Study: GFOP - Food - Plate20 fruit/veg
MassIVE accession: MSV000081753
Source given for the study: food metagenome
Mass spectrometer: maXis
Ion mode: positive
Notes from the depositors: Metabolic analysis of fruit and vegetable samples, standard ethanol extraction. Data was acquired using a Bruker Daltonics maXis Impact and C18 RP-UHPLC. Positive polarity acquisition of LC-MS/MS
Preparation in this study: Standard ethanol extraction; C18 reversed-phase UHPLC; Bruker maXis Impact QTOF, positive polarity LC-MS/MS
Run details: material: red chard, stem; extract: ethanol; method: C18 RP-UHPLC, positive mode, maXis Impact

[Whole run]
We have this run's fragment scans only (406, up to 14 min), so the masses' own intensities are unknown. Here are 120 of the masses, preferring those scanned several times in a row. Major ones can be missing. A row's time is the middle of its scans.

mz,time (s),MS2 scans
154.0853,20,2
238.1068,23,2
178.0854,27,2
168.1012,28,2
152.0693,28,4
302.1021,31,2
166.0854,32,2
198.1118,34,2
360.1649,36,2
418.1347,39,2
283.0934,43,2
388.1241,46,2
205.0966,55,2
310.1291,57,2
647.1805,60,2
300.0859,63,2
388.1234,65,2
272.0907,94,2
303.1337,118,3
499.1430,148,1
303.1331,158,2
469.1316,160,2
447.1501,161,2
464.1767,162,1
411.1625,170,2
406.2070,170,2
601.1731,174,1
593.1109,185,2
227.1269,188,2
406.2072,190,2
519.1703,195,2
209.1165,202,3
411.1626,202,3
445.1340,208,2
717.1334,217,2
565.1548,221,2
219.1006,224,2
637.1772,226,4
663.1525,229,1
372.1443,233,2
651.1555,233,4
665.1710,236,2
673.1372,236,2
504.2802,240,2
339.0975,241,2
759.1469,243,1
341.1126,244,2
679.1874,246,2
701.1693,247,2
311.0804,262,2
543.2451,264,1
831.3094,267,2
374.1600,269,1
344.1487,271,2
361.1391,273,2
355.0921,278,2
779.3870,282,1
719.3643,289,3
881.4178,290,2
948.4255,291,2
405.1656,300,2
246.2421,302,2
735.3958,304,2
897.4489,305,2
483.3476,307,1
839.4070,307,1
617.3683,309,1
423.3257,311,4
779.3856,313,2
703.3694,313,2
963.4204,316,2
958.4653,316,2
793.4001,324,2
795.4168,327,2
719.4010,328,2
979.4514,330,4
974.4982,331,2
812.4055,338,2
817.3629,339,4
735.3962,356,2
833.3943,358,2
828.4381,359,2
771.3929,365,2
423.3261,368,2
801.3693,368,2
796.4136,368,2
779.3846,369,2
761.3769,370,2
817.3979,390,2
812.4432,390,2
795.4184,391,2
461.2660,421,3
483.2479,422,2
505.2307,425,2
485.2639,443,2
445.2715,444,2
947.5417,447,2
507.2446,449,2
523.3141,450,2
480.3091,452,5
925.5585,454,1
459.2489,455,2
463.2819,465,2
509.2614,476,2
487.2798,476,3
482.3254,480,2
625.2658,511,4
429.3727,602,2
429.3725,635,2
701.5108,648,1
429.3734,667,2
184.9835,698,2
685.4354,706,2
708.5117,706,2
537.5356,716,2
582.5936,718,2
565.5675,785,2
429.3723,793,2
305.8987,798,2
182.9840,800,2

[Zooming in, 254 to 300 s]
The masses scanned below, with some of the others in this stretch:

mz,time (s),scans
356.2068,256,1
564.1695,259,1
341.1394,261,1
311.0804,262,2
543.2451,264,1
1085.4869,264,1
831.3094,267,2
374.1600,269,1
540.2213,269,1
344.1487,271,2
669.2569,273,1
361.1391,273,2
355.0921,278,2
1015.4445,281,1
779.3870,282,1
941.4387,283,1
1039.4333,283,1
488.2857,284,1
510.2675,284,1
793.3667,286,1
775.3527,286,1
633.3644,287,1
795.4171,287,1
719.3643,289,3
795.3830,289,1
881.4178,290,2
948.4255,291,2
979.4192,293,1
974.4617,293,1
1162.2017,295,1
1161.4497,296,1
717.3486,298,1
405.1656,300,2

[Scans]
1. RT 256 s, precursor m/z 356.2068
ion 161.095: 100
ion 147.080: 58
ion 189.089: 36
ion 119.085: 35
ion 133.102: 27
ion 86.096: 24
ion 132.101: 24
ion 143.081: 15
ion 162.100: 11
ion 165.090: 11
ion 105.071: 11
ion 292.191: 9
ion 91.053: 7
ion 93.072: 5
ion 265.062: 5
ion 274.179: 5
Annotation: Likely formula C18H29NO6 ([M+H]+, ion C18H30NO6+). (p = 0.82). Class: Carboxylic acids and derivatives.
Peak formulas, by exact mass:
  m/z 86.096 C5H12N+
  m/z 91.053 C7H7+
  m/z 119.085 C9H11+
  m/z 132.101 C6H14NO2+
  m/z 147.080 C10H11O+
  m/z 161.095 C11H13O+ loss of C7H17NO5
  m/z 165.090 C10H13O2+ loss of C8H17NO4
  m/z 189.089 C12H13O2+
  m/z 274.179 C17H24NO2+
  m/z 292.191 C17H26NO3+ loss of CH2O2 + H2O

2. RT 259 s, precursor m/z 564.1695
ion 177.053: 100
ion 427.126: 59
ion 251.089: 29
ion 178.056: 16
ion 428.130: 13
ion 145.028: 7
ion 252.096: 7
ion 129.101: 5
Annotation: Likely formula C26H29NO13 ([M+H]+, ion C26H30NO13+). (p = 0.89).
Peak formulas, by exact mass:
  m/z 145.028 C9H5O2+
  m/z 177.053 C10H9O3+
  m/z 251.089 C13H15O5+

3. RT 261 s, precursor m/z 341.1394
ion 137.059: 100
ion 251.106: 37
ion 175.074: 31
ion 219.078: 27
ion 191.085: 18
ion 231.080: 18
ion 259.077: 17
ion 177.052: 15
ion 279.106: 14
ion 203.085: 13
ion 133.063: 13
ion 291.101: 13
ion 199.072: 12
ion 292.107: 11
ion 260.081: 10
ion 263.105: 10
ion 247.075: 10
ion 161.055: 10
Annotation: The ion is C20H21O5+. (p = 1.00).
Candidates for C20H22O6 [M+H-H2O]+, with the chance of each:
  Dehydrodiconiferyl alcohol, COc1cc(C2Oc3c(OC)cc(C=CCO)cc3C2CO)ccc1O 0.09
  COc1cc(C2Oc3cc(C=CCO)cc(OC)c3C2CO)ccc1O 0.03
  none of these 0.88
Peak formulas, by exact mass:
  m/z 133.063 C9H9O+
  m/z 137.059 C8H9O2+
  m/z 175.074 C11H11O2+ loss of C9H10O3
  m/z 177.052 C10H9O3+ loss of C10H12O2
  m/z 191.085 C15H11+ loss of C5H10O5
  m/z 203.085 C16H11+ loss of C4H10O5
  m/z 219.078 C16H11O+ loss of C4H10O4
  m/z 231.080 C17H11O+
  m/z 247.075 C17H11O2+
  m/z 251.106 C17H15O2+ loss of C3H6O3
  m/z 263.105 C18H15O2+ loss of C2H6O3
  m/z 291.101 C19H15O3+

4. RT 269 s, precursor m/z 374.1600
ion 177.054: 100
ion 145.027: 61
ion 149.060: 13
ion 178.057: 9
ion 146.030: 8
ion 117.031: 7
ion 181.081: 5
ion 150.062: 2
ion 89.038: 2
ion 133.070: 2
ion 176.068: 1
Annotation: The ion is C20H24NO6+. (p = 0.99).
Peak formulas, by exact mass:
  m/z 145.027 C9H5O2+
  m/z 149.060 C9H9O2+
  m/z 177.054 C10H9O3+ loss of C10H15NO3

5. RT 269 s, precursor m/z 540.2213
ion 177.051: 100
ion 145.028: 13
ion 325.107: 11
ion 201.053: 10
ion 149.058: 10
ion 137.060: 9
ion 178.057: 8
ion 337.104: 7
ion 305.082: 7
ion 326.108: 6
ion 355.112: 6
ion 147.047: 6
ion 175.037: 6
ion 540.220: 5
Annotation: Best ion formula, uncertain: C29H34NO9+. Some main peaks are unassigned, so the spectrum may be mixed.

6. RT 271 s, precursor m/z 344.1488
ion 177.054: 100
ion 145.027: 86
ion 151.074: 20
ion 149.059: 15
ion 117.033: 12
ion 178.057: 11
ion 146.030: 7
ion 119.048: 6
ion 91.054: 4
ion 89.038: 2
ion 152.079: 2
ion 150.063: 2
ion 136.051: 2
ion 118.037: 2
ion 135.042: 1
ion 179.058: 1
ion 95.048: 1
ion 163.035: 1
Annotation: C19H21NO5, seen as [M+H]+. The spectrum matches n-feruloyl-3-methoxytyramine, O(C)c1cc(CCN=C(O)C=Cc2ccc(O)c(OC)c2)ccc1O (MSI level 2).
Peak formulas, by exact mass:
  m/z 95.048 C6H7O+
  m/z 117.033 C8H5O+
  m/z 119.048 C8H7O+
  m/z 135.042 C8H7O2+
  m/z 145.027 C9H5O2+ loss of C10H17NO3
  m/z 149.059 C9H9O2+ loss of C10H13NO3
  m/z 151.074 C9H11O2+ loss of C10H11NO3
  m/z 177.054 C10H9O3+ loss of C9H13NO2

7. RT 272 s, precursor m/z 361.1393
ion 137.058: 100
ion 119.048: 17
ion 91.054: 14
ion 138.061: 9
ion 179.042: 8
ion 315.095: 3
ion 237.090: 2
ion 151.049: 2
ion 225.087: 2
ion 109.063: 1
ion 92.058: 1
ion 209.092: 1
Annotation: Likely formula C18H20N2O6 ([M+H]+, ion C18H21N2O6+). (p = 0.82).
Peak formulas, by exact mass:
  m/z 91.054 C7H7+
  m/z 119.048 C8H7O+
  m/z 137.058 C8H9O2+
  m/z 179.042 C8H7N2O3+ loss of C10H14O3

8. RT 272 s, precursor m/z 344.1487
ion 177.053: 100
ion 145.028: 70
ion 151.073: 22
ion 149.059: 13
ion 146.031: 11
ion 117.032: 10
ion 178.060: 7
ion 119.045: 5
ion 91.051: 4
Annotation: C19H21NO5, seen as [M+H]+. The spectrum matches n-feruloyl-3-methoxytyramine, C(CN=C(O)C=Cc1ccc(O)c(OC)c1)c1ccc(O)c(OC)c1 (MSI level 2).
Peak formulas, by exact mass:
  m/z 117.032 C8H5O+
  m/z 145.028 C9H5O2+ loss of C10H17NO3
  m/z 149.059 C9H9O2+ loss of C10H13NO3
  m/z 177.053 C10H9O3+ loss of C9H13NO2

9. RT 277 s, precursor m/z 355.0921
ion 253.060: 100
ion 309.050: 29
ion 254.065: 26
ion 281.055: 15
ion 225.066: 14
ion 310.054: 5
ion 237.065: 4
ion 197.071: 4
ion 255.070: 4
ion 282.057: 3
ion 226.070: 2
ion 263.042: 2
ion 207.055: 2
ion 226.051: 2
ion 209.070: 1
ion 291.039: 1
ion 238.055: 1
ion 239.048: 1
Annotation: Neutral losses: C2H6O to 309.050. Tentative formulas, best first: C18H15N2O6+ 0.70. If right, neutral C18H14N2O6, [M+H]+. Under C18H15N2O6+: fragments: 309.050 C16H9N2O5+, 281.055 C15H9N2O4+, 253.060 C14H9N2O3+, 237.065 C14H9N2O2+, 225.066 C13H9N2O2+. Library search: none.

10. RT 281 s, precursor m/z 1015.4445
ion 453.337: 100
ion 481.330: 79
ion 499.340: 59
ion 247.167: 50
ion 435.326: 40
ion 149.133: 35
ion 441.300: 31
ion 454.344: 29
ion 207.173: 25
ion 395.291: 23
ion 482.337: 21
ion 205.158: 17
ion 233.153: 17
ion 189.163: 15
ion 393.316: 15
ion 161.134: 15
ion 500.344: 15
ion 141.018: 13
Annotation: Small ions: 149.133 C11H17+. Formula: undetermined. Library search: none.

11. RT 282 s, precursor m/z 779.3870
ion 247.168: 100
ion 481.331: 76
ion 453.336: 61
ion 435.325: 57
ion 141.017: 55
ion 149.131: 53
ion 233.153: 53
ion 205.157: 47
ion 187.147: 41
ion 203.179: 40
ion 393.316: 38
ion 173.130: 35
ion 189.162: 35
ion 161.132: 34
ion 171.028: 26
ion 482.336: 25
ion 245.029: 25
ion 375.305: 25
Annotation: Small ions: 161.132 C12H17+, 149.131 C11H17+. Formula: undetermined. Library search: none.

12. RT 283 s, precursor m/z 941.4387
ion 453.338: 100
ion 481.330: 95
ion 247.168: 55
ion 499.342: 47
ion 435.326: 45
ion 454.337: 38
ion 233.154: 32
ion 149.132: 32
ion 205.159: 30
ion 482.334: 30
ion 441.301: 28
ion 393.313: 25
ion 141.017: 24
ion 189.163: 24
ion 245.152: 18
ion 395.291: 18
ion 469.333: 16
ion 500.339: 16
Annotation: Best ion formula, uncertain: C46H69O20+. (p = 0.81).
Candidates for C46H68O20 [M+H]+, with the chance of each:
  Betavulgaroside VIII, C=C1CCC2(C(=O)OC3OC(CO)C(O)C(O)C3O)CCC3(C)C(=CCC4C5(C)CCC(OC6OC(C(=O)O)C(O)C(OC(OCC(=O)O)C(O)C(=O)O)C6O)C(C)(C)C5CCC43C)C2C1 0.22
  none of these 0.78
Peak formulas, by exact mass:
  m/z 141.017 C6H5O4+
  m/z 149.132 C11H17+
  m/z 189.163 C14H21+
  m/z 205.159 C14H21O+
  m/z 233.154 C15H21O2+
  m/z 245.152 C16H21O2+
  m/z 247.168 C16H23O2+
  m/z 393.313 C28H41O+
  m/z 395.291 C27H39O2+
  m/z 453.338 C23H49O8+
  m/z 469.333 C23H49O9+

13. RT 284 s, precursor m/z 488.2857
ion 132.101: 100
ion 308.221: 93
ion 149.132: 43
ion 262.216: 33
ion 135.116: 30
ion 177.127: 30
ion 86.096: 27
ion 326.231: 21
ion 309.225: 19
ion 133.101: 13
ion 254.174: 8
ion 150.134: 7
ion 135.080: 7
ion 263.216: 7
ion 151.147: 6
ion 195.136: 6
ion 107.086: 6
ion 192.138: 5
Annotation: Likely formula C24H41NO9 ([M+H]+, ion C24H42NO9+). (p = 0.80).
Peak formulas, by exact mass:
  m/z 86.096 C5H12N+
  m/z 107.086 C8H11+
  m/z 132.101 C6H14NO2+
  m/z 135.080 C9H11O+
  m/z 135.116 C10H15+
  m/z 149.132 C11H17+
  m/z 151.147 C11H19+
  m/z 177.127 C12H17O+
  m/z 192.138 C12H18NO+
  m/z 195.136 C12H19O2+
  m/z 254.174 C14H24NO3+
  m/z 262.216 C17H28NO+
  m/z 308.221 C18H30NO3+ loss of C6H12O6
  m/z 326.231 C18H32NO4+ loss of C6H10O5

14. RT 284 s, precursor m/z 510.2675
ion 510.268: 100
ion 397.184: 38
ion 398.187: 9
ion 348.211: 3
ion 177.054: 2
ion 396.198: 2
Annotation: Comes out with scan 13, and together they fit one molecule, C24H41NO9, as [M+H]+ there and [M+Na]+ here. That would make the ion C24H41NNaO9+.
Peak formulas, by exact mass:
  m/z 177.054 C10H9O3+
  m/z 348.211 C18H31NNaO4+ loss of C6H10O5
  m/z 397.184 C20H29O8+
  m/z 510.268 precursor

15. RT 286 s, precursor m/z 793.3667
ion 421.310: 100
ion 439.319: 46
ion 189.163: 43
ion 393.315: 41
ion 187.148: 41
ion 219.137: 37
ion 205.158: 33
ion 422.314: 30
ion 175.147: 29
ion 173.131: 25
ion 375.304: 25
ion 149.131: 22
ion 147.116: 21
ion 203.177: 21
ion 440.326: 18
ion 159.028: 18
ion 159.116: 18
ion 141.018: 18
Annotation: Small ions: 159.116 C12H15+, 147.116 C11H15+, 141.018 C6H5O4+. Formula: undetermined. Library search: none.

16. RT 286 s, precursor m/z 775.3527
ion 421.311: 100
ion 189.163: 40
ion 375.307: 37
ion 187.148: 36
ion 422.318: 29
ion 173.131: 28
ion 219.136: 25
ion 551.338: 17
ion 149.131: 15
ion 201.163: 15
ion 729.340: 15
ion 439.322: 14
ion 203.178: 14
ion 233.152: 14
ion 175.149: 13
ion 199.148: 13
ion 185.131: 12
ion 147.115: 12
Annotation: Neutral losses: CH2O2 to 729.340. Small ions: 173.131 C13H17+. Formula: undetermined. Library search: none.

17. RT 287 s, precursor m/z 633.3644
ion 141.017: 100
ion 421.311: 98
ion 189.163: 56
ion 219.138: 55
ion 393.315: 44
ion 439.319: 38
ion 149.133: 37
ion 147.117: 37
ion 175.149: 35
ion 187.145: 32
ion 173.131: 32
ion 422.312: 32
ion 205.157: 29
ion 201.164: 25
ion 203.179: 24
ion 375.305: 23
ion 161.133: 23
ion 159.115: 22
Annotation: Likely formula C35H52O10 ([M+H]+, ion C35H53O10+). (p = 0.80).
Peak formulas, by exact mass:
  m/z 141.017 C6H5O4+
  m/z 147.117 C11H15+
  m/z 149.133 C11H17+
  m/z 159.115 C12H15+
  m/z 173.131 C13H17+
  m/z 187.145 C14H19+
  m/z 189.163 C14H21+
  m/z 201.164 C15H21+
  m/z 203.179 C15H23+
  m/z 205.157 C14H21O+
  m/z 421.311 C22H45O7+
  m/z 439.319 C29H43O3+ loss of C6H10O7

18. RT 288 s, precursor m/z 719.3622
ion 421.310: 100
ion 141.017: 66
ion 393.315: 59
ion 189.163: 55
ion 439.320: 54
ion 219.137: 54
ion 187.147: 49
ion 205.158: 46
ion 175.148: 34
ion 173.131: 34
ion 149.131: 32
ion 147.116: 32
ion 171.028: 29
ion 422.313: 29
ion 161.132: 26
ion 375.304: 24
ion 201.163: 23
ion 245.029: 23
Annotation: Small ions: 173.131 C13H17+, 161.132 C12H17+, 149.131 C11H17+, 147.116 C11H15+. Tentative formulas, best first: C38H55O13+ 0.23. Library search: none.

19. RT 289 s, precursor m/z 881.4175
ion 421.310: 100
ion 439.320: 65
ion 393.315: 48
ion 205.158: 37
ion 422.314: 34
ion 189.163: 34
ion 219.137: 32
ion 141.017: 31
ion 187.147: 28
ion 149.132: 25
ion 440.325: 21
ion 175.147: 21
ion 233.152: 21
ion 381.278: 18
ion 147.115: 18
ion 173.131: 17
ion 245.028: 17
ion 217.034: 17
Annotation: Small ions: 173.131 C13H17+, 149.132 C11H17+, 147.115 C11H15+. Formula: undetermined. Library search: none.

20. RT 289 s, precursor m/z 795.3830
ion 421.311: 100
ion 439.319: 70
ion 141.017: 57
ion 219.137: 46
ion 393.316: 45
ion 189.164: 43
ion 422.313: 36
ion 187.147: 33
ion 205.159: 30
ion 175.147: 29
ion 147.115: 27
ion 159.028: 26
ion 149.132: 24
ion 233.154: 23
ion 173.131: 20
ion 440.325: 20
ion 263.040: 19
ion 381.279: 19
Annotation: Small ions: 149.132 C11H17+. Formula: undetermined. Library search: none.

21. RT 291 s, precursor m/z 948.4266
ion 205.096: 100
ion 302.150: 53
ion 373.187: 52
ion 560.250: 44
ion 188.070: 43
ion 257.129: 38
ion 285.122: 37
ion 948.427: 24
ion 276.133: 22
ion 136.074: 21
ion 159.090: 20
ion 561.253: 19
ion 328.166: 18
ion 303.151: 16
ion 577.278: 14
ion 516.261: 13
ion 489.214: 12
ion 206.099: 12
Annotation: Best ion formula, uncertain: C49H58N9O11+. (p = 0.72).
Peak formulas, by exact mass:
  m/z 136.074 C8H10NO+
  m/z 159.090 C10H11N2+
  m/z 188.070 C11H10NO2+
  m/z 205.096 C11H13N2O2+
  m/z 276.133 C14H18N3O3+
  m/z 948.427 precursor

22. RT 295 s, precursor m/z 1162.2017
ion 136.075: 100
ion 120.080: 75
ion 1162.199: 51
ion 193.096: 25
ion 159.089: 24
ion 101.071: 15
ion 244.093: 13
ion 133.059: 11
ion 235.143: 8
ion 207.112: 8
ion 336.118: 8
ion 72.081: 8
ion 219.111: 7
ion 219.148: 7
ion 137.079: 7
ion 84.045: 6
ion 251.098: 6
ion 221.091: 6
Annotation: Small ions: 120.080 C8H10N+, 101.071 C4H9N2O+, 72.081 C4H10N+. Often a marker: 120.080 (phenylalanine immonium); isomers are possible. Formula: undetermined. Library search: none.

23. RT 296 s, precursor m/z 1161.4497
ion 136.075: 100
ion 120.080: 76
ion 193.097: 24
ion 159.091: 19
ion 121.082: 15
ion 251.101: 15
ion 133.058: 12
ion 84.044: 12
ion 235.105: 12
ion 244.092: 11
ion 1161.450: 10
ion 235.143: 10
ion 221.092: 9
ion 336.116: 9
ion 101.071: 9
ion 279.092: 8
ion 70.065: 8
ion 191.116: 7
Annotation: Small ions: 120.080 C8H10N+, 101.071 C4H9N2O+, 84.044 C4H6NO+, 70.065 C4H8N+. Often a marker: 120.080 (phenylalanine immonium); isomers are possible. Formula: undetermined. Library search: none.

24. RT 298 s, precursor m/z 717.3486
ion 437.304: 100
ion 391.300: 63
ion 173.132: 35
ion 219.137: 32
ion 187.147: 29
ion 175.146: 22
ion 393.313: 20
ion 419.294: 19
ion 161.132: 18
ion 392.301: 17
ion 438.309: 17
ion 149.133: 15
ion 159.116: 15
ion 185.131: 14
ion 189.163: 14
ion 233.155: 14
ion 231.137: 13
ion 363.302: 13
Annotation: Small ions: 161.132 C12H17+, 159.116 C12H15+, 149.133 C11H17+. Tentative formulas, best first: C33H58NaO13S+ 0.14. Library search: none.

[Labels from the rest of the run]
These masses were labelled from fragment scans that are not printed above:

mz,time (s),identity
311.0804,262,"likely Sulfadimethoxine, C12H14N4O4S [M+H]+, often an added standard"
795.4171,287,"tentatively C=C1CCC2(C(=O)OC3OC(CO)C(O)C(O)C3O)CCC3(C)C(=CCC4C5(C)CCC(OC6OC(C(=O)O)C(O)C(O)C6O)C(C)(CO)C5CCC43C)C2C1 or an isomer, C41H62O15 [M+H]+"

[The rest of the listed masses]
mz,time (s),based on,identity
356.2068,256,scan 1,probably C18H29NO6 [M+H]+
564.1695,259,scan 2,probably C26H29NO13 [M+H]+
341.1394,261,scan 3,C20H21O5+
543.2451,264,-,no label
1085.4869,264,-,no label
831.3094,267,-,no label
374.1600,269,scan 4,C20H24NO6+
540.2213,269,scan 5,tentatively C29H34NO9+ (the spectrum may be mixed)
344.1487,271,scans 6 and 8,"putatively n-feruloyl-3-methoxytyramine, C19H21NO5 [M+H]+"
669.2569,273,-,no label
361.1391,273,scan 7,probably C18H20N2O6 [M+H]+
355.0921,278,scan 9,no label
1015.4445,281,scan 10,no label
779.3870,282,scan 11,no label
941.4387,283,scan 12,tentatively C46H69O20+
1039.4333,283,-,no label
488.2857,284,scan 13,probably C24H41NO9 [M+H]+
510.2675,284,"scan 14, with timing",probably [M+Na]+ of the molecule that gives 488.2857 (C24H41NO9)
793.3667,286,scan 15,no label
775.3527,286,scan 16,no label
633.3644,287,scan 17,probably C35H52O10 [M+H]+
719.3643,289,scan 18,no label
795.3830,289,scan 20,no label
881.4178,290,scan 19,no label
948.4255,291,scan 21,tentatively C49H58N9O11+
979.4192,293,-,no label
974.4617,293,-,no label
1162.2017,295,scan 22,no label
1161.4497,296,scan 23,no label
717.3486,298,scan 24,no label
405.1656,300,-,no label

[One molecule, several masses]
- At 284 s, 2 masses probably come from one molecule, C24H41NO9: 488.2857 [M+H]+ and 510.2675 [M+Na]+.